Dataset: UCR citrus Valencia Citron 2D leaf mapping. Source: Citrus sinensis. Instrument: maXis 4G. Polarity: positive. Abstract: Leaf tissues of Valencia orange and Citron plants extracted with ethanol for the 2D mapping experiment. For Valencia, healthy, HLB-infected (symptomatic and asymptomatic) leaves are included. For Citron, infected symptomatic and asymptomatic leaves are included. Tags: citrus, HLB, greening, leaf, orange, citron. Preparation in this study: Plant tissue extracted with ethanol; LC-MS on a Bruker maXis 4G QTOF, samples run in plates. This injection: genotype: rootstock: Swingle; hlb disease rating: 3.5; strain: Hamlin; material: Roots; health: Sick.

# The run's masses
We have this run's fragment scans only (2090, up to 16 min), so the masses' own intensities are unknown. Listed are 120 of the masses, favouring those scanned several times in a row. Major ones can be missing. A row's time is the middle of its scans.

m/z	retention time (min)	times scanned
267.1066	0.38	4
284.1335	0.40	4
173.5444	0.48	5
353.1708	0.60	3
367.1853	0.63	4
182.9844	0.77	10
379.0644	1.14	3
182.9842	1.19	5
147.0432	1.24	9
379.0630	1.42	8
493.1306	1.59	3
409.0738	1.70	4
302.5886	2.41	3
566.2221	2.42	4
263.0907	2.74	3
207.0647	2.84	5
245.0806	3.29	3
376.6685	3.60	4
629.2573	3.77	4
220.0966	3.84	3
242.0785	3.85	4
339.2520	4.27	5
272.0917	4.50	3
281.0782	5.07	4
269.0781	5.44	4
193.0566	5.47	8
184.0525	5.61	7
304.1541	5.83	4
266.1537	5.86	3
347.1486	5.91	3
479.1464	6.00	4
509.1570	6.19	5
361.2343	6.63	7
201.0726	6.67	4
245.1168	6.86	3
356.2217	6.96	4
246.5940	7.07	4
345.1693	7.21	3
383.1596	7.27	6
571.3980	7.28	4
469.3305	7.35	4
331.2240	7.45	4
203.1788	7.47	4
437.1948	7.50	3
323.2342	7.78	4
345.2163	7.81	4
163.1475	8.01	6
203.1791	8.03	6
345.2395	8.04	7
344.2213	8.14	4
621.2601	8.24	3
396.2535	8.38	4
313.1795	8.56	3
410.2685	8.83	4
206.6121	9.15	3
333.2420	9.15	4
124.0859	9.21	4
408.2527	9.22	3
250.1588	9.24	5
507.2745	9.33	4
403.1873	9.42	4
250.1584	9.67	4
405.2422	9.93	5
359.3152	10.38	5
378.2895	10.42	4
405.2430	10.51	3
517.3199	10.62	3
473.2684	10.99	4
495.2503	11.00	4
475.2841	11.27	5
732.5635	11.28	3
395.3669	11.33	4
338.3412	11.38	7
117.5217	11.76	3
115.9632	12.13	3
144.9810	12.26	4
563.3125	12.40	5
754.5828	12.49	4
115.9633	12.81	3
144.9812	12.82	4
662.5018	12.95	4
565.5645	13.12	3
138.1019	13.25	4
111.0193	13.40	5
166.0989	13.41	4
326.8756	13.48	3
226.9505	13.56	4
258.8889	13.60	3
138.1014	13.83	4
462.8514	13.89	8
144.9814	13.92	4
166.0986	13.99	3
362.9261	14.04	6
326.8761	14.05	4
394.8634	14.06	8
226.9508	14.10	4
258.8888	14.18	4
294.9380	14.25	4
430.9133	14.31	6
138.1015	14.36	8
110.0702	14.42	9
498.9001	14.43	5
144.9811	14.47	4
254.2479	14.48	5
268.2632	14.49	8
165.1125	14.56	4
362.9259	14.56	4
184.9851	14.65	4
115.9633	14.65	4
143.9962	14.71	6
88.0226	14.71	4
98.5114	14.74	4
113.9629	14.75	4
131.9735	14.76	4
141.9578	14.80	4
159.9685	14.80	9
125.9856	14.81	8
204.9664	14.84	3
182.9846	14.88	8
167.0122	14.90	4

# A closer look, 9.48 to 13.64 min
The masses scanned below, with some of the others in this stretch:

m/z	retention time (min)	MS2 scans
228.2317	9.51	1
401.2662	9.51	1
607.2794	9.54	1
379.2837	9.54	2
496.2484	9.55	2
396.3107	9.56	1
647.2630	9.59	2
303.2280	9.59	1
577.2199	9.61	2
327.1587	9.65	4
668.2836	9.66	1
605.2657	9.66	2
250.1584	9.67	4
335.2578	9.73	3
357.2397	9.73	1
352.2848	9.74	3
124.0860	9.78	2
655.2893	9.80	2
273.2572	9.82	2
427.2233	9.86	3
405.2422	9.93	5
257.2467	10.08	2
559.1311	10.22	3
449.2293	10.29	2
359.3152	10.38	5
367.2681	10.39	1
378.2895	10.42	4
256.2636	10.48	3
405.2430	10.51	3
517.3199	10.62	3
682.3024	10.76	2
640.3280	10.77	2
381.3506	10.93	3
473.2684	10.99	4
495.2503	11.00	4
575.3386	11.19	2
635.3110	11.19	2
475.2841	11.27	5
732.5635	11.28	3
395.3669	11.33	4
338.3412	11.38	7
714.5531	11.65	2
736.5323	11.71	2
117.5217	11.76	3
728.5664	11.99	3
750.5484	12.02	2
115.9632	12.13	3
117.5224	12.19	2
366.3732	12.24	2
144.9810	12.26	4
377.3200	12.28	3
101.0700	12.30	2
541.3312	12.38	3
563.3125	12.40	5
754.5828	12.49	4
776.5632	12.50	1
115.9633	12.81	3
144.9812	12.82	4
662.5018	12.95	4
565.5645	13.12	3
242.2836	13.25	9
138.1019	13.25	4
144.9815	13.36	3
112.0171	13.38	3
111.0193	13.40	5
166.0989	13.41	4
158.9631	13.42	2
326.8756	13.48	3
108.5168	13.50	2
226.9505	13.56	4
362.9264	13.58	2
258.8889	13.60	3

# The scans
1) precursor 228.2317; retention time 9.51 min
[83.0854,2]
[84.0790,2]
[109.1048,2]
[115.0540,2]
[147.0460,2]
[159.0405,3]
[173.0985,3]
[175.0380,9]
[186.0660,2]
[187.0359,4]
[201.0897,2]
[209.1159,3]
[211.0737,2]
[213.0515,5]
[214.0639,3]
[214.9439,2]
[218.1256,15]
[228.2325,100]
Tentative composition C14H30NO+. This scan alone may not settle the call.

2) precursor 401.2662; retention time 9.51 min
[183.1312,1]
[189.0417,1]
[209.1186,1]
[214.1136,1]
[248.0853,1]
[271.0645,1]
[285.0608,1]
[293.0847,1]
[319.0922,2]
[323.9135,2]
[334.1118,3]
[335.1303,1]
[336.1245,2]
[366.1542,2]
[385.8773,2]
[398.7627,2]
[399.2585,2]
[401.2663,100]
Ion formula C23H38NaO4+; adduct and structure open. Another ion of the same compound would help confirm this.

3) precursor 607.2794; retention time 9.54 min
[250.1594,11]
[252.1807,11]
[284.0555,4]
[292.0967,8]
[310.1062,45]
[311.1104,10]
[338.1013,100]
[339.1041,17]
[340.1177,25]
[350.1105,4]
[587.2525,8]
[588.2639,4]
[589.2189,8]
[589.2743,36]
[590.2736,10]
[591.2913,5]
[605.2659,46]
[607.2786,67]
Tentative composition C37H39N2O6+.
Peak formulas, by exact mass: m/z 250.1594 C18H20N+ | m/z 252.1807 C11H26NO5+ | m/z 292.0967 C18H14NO3+ | m/z 310.1062 C18H16NO4+ | m/z 338.1013 C19H16NO5+ | m/z 340.1177 C19H18NO5+ | m/z 607.2786 C37H39N2O6+ (precursor)

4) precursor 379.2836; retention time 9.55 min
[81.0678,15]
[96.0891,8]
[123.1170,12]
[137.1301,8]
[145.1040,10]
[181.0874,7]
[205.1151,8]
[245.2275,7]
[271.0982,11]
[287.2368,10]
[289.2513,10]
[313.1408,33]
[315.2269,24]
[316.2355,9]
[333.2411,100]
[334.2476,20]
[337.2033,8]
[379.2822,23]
Likely formula C23H38O4 ([M+H]+, ion C23H39O4+). This scan alone may not settle the call.
Peak formulas, by exact mass: m/z 123.1170 C9H15+ | m/z 245.2275 C18H29+ | m/z 287.2368 C20H31O+ (C3H8O3 lost) | m/z 289.2513 C20H33O+ (C3H6O3 lost) | m/z 333.2411 C21H33O3+ (C2H6O lost) | m/z 379.2822 C23H39O4+ (precursor)

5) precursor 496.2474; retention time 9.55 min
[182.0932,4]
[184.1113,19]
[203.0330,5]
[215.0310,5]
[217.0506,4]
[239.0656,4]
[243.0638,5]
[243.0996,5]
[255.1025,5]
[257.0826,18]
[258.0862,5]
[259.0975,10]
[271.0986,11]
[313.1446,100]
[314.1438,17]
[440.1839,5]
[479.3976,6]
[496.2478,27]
Tentative composition C32H34NO4+.
Peak formulas, by exact mass: m/z 184.1113 C13H14N+ | m/z 203.0330 C11H7O4+ | m/z 215.0310 C12H7O4+ | m/z 243.0638 C14H11O4+ | m/z 243.0996 C15H15O3+ | m/z 440.1839 C28H26NO4+ (C4H8 lost) | m/z 496.2478 C32H34NO4+ (precursor)

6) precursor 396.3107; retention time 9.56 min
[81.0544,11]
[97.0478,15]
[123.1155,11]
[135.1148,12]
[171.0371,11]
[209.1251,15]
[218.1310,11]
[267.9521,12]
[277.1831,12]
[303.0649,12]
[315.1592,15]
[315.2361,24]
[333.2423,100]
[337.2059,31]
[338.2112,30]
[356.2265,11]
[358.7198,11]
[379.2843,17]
Elutes with scan 4, and together they fit one molecule, C23H38O4, as [M+H]+ there and [M+NH4]+ here. So this ion is probably C23H42NO4+.

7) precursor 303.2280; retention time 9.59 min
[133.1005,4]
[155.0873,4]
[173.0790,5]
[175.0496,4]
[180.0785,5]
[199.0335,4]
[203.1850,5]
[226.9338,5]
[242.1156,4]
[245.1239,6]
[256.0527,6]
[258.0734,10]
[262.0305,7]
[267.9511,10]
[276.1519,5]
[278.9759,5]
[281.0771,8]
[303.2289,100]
Ion formula C18H32NaO2+; adduct and structure open. Another ion of the same compound would help confirm this.

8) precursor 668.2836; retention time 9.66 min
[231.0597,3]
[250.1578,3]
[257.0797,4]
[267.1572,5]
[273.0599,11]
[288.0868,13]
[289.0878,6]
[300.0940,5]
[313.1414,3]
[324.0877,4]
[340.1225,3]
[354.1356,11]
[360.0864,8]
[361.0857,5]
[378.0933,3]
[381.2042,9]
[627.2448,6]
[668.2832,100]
Likely formula C39H41NO9 ([M+H]+, ion C39H42NO9+). Class: Quinolines and derivatives. This scan alone may not settle the call.
Peak formulas, by exact mass: m/z 250.1578 C18H20N+ | m/z 257.0797 C15H13O4+ | m/z 267.1572 C15H23O4+ | m/z 273.0599 C11H13O8+ | m/z 288.0868 C15H14NO5+ | m/z 313.1414 C19H21O4+ | m/z 324.0877 C18H14NO5+ | m/z 360.0864 C21H14NO5+ | m/z 361.0857 C25H13O3+ | m/z 381.2042 C24H29O4+ | m/z 668.2832 C39H42NO9+ (precursor)
Ranked candidates for C39H41NO9 [M+H]+: 0.15 C=CC(C)(C)c1cc2c(O)c3c(c(C(C)(C)C=C)c2oc1=O)OC(C)(C)CC3c1c(OC)cc(O)c2c(=O)c3ccc(O)c(OC)c3[nH]c12 | 0.85 none of these

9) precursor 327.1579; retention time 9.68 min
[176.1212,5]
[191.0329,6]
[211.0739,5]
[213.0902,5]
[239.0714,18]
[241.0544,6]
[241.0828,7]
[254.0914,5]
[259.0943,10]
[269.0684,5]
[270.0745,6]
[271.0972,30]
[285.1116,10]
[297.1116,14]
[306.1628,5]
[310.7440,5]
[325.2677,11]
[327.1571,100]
Tentative composition C20H23O4+.

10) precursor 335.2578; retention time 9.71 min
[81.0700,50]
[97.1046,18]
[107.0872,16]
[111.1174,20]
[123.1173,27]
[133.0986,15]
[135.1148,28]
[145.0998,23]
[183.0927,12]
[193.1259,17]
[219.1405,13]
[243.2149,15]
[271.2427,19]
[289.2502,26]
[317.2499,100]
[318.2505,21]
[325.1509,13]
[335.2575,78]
Ion formula C21H35O3+; adduct and structure open.

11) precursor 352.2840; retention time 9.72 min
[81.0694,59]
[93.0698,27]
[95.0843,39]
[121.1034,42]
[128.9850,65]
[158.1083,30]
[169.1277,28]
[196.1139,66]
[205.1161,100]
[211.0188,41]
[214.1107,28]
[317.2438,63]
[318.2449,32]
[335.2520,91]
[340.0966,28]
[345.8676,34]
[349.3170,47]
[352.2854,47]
Tentative composition C21H38NO3+. Some main peaks are unassigned, so the spectrum may be mixed.

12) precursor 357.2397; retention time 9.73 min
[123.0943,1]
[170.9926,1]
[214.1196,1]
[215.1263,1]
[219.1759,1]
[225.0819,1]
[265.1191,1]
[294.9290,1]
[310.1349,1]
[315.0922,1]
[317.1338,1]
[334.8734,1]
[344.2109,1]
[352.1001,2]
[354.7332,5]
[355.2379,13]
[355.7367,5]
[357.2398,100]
Ion formula C21H34NaO3+; adduct and structure open. Another ion of the same compound would help confirm this.

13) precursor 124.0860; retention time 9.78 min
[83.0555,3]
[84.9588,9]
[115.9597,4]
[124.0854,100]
Ion formula C6H10N3+; adduct and structure open. This scan alone may not settle the call.

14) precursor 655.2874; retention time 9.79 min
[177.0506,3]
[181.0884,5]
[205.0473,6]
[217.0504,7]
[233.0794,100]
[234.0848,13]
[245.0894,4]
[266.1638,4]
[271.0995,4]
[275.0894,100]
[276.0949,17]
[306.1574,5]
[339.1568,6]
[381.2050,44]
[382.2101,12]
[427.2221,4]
Tentative composition C39H43O9+.
Peak formulas, by exact mass: m/z 205.0473 C11H9O4+ | m/z 217.0504 C12H9O4+ | m/z 233.0794 C13H13O4+ | m/z 275.0894 C15H15O5+ | m/z 339.1568 C21H23O4+ | m/z 381.2050 C24H29O4+
Ranked candidates for C39H42O9 [M+H]+: 0.15 C=CC(C)(C)c1cc2c(OC3c4c(cc(OC)c5ccc(=O)oc45)OC(C)(C)C3O)c3c(c(C(C)(C)C=C)c2oc1=O)OC(C)(C)C=C3 (in silico) | 0.85 none of these

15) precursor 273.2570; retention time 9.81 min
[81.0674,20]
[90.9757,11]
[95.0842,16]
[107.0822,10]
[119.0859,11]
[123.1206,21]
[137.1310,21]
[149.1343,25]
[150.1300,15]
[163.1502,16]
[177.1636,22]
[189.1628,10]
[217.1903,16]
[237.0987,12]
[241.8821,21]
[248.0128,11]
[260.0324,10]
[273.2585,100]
Ion formula C20H33+; adduct and structure open.

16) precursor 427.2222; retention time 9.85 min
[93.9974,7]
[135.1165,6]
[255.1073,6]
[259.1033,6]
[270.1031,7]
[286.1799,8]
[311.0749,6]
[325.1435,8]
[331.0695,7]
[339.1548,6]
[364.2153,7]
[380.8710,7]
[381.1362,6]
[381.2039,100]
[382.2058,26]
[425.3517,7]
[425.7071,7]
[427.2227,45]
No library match. Formula: undetermined. Low-mass fragments fit 135.1165 C10H15+.

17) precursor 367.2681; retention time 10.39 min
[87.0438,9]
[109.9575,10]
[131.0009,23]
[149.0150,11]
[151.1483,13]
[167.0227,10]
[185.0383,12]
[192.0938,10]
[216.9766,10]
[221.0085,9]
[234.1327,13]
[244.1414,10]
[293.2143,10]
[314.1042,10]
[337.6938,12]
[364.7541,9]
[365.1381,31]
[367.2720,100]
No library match. Formula: undetermined. Low-mass fragments fit 151.1483 C11H19+, 87.0438 C4H7O2+.

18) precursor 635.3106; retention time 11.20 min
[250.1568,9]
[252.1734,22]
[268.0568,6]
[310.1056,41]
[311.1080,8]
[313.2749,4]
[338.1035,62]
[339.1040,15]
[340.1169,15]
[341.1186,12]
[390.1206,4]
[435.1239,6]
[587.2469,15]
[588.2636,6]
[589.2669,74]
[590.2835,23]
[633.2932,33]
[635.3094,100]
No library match. Formula: undetermined. Neutral losses: CH3NO to 590.2835, C2H6O to 589.2669.

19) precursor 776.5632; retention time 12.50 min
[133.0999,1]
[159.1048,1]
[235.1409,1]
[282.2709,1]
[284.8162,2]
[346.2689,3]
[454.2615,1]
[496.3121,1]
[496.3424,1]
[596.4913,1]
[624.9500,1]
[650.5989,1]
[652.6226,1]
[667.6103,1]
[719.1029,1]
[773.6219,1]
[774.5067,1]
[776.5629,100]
Ion formula C43H79NNaO9+; adduct and structure open. Another ion of the same compound would help confirm this.

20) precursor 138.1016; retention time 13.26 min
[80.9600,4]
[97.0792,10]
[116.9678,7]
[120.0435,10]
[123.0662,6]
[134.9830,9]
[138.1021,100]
Tentative composition C7H12N3+. This scan alone may not settle the call.

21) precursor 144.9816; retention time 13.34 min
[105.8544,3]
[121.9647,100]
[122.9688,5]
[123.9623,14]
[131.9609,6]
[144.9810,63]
Reads as inorganic or metal-containing ion.

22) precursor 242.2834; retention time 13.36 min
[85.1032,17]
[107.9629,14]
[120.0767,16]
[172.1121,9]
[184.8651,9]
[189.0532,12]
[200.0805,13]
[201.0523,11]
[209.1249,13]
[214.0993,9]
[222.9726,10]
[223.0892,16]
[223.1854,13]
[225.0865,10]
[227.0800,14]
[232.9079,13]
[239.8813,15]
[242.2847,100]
Tentative composition C16H36N+. This scan alone may not settle the call. Some main peaks are unassigned, so the spectrum may be mixed.

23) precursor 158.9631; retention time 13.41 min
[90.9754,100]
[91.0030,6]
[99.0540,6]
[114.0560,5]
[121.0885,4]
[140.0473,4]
Reads as salt cluster ion. This scan alone may not settle the call.

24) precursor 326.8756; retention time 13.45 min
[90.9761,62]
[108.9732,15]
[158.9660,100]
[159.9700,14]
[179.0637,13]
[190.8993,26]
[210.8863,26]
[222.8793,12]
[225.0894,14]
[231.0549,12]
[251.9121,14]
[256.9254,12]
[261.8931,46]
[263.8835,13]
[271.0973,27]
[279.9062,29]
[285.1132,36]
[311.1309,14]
Reads as inorganic or metal-containing ion. This scan alone may not settle the call.

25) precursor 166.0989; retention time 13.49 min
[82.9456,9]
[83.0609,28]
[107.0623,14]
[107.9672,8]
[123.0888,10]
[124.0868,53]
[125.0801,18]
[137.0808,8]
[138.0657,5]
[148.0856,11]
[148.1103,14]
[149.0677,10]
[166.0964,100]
Likely formula C8H11N3O ([M+H]+, ion C8H12N3O+). This scan alone may not settle the call.
Peak formulas, by exact mass: m/z 83.0609 C4H7N2+ (C4H5NO lost) | m/z 124.0868 C6H10N3+ (C2H2O lost) | m/z 138.0657 C6H8N3O+ (C2H4 lost) | m/z 148.0856 C8H10N3+ (H2O lost) | m/z 166.0964 C8H12N3O+ (precursor)

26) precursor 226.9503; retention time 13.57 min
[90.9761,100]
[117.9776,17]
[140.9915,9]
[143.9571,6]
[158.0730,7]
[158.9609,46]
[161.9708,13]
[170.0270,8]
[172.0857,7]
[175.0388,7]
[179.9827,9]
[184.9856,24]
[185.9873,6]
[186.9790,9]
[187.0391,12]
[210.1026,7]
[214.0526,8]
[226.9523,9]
Reads as salt cluster ion. This scan alone may not settle the call.

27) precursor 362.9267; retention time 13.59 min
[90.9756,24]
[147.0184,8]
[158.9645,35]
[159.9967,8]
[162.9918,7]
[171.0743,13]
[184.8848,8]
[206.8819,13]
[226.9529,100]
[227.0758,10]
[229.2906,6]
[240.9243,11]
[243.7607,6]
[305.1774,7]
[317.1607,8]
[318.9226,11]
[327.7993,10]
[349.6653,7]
Reads as salt cluster ion. This scan alone may not settle the call.

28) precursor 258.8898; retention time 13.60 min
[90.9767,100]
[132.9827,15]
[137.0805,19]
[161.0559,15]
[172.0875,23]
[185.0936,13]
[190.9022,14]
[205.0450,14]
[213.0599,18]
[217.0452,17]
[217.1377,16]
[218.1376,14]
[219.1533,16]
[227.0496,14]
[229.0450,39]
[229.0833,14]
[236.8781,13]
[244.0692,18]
Reads as inorganic or metal-containing ion. This scan alone may not settle the call.

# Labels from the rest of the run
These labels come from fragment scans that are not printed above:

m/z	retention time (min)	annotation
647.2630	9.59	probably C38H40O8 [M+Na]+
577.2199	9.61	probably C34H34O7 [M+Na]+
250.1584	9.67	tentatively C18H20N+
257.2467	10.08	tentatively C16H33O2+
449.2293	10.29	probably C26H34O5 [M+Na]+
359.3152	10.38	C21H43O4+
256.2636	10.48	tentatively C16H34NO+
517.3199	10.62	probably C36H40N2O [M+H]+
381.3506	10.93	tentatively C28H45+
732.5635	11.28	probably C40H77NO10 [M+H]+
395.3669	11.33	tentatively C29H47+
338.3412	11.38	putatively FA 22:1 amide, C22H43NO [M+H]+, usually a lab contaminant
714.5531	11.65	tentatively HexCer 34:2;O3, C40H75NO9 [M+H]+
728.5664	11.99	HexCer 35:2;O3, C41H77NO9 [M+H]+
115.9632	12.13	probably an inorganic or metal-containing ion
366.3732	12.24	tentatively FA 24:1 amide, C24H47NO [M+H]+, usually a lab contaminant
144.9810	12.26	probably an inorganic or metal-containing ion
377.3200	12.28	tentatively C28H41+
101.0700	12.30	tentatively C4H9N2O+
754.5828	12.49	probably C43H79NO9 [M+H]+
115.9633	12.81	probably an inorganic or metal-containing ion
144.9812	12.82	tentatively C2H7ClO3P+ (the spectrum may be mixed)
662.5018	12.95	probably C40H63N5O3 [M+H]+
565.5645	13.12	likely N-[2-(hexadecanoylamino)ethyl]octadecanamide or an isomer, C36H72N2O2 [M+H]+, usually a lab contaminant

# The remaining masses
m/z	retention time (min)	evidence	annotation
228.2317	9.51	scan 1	tentatively C14H30NO+
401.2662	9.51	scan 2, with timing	probably [M+Na]+ of the molecule that gives 379.2837 (C23H38O4)
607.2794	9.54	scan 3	tentatively C37H39N2O6+
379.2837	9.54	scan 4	probably C23H38O4 [M+H]+
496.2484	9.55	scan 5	tentatively C32H34NO4+
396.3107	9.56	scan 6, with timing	probably [M+NH4]+ of the molecule that gives 379.2837 (C23H38O4)
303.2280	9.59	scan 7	probably C18H32NaO2+
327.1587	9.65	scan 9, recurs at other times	tentatively C20H23O4+ (perhaps background, or a peak's tail)
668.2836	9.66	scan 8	probably C39H41NO9 [M+H]+
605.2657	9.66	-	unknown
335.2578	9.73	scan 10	probably C21H35O3+
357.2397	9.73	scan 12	probably C21H34NaO3+
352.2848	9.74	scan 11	tentatively C21H38NO3+ (the spectrum may be mixed)
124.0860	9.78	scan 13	probably C6H10N3+
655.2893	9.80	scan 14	tentatively C39H43O9+
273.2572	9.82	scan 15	probably C20H33+
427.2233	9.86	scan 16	unknown
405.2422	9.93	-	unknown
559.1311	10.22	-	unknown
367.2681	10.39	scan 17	unknown
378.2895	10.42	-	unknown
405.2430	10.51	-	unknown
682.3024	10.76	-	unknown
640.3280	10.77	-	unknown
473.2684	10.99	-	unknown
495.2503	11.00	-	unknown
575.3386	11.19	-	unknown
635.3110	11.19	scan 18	unknown
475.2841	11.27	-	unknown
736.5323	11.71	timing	probably [M+Na]+ of the molecule that gives 714.5531 (tentatively HexCer 34:2;O3)
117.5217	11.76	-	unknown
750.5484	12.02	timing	probably [M+Na]+ of the molecule that gives 728.5664 (HexCer 35:2;O3)
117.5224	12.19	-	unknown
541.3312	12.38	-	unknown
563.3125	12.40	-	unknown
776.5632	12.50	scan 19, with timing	probably [M+Na]+ of the molecule that gives 754.5828 (C43H79NO9)
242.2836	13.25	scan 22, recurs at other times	tentatively C16H36N+ (the spectrum may be mixed) (perhaps background, or a peak's tail)
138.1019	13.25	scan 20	tentatively C7H12N3+
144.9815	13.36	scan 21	probably an inorganic or metal-containing ion
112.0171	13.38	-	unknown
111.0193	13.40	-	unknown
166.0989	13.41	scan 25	probably C8H11N3O [M+H]+
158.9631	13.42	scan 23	probably a salt cluster ion
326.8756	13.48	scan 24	probably an inorganic or metal-containing ion
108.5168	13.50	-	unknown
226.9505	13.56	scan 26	probably a salt cluster ion
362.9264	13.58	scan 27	probably a salt cluster ion
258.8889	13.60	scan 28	probably an inorganic or metal-containing ion

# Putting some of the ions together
- At 9.54 min, 3 masses probably come from one molecule, C23H38O4: 379.2837 [M+H]+, 401.2662 [M+Na]+ and 396.3107 [M+NH4]+.
- At 11.65 min, 2 masses probably come from one molecule, tentatively HexCer 34:2;O3 (C40H75NO9): 714.5531 [M+H]+ and 736.5323 [M+Na]+.
- At 11.99 min, 2 masses probably come from one molecule, HexCer 35:2;O3 (C41H77NO9): 728.5664 [M+H]+ and 750.5484 [M+Na]+.
- At 12.49 min, 2 masses probably come from one molecule, C43H79NO9: 754.5828 [M+H]+ and 776.5632 [M+Na]+.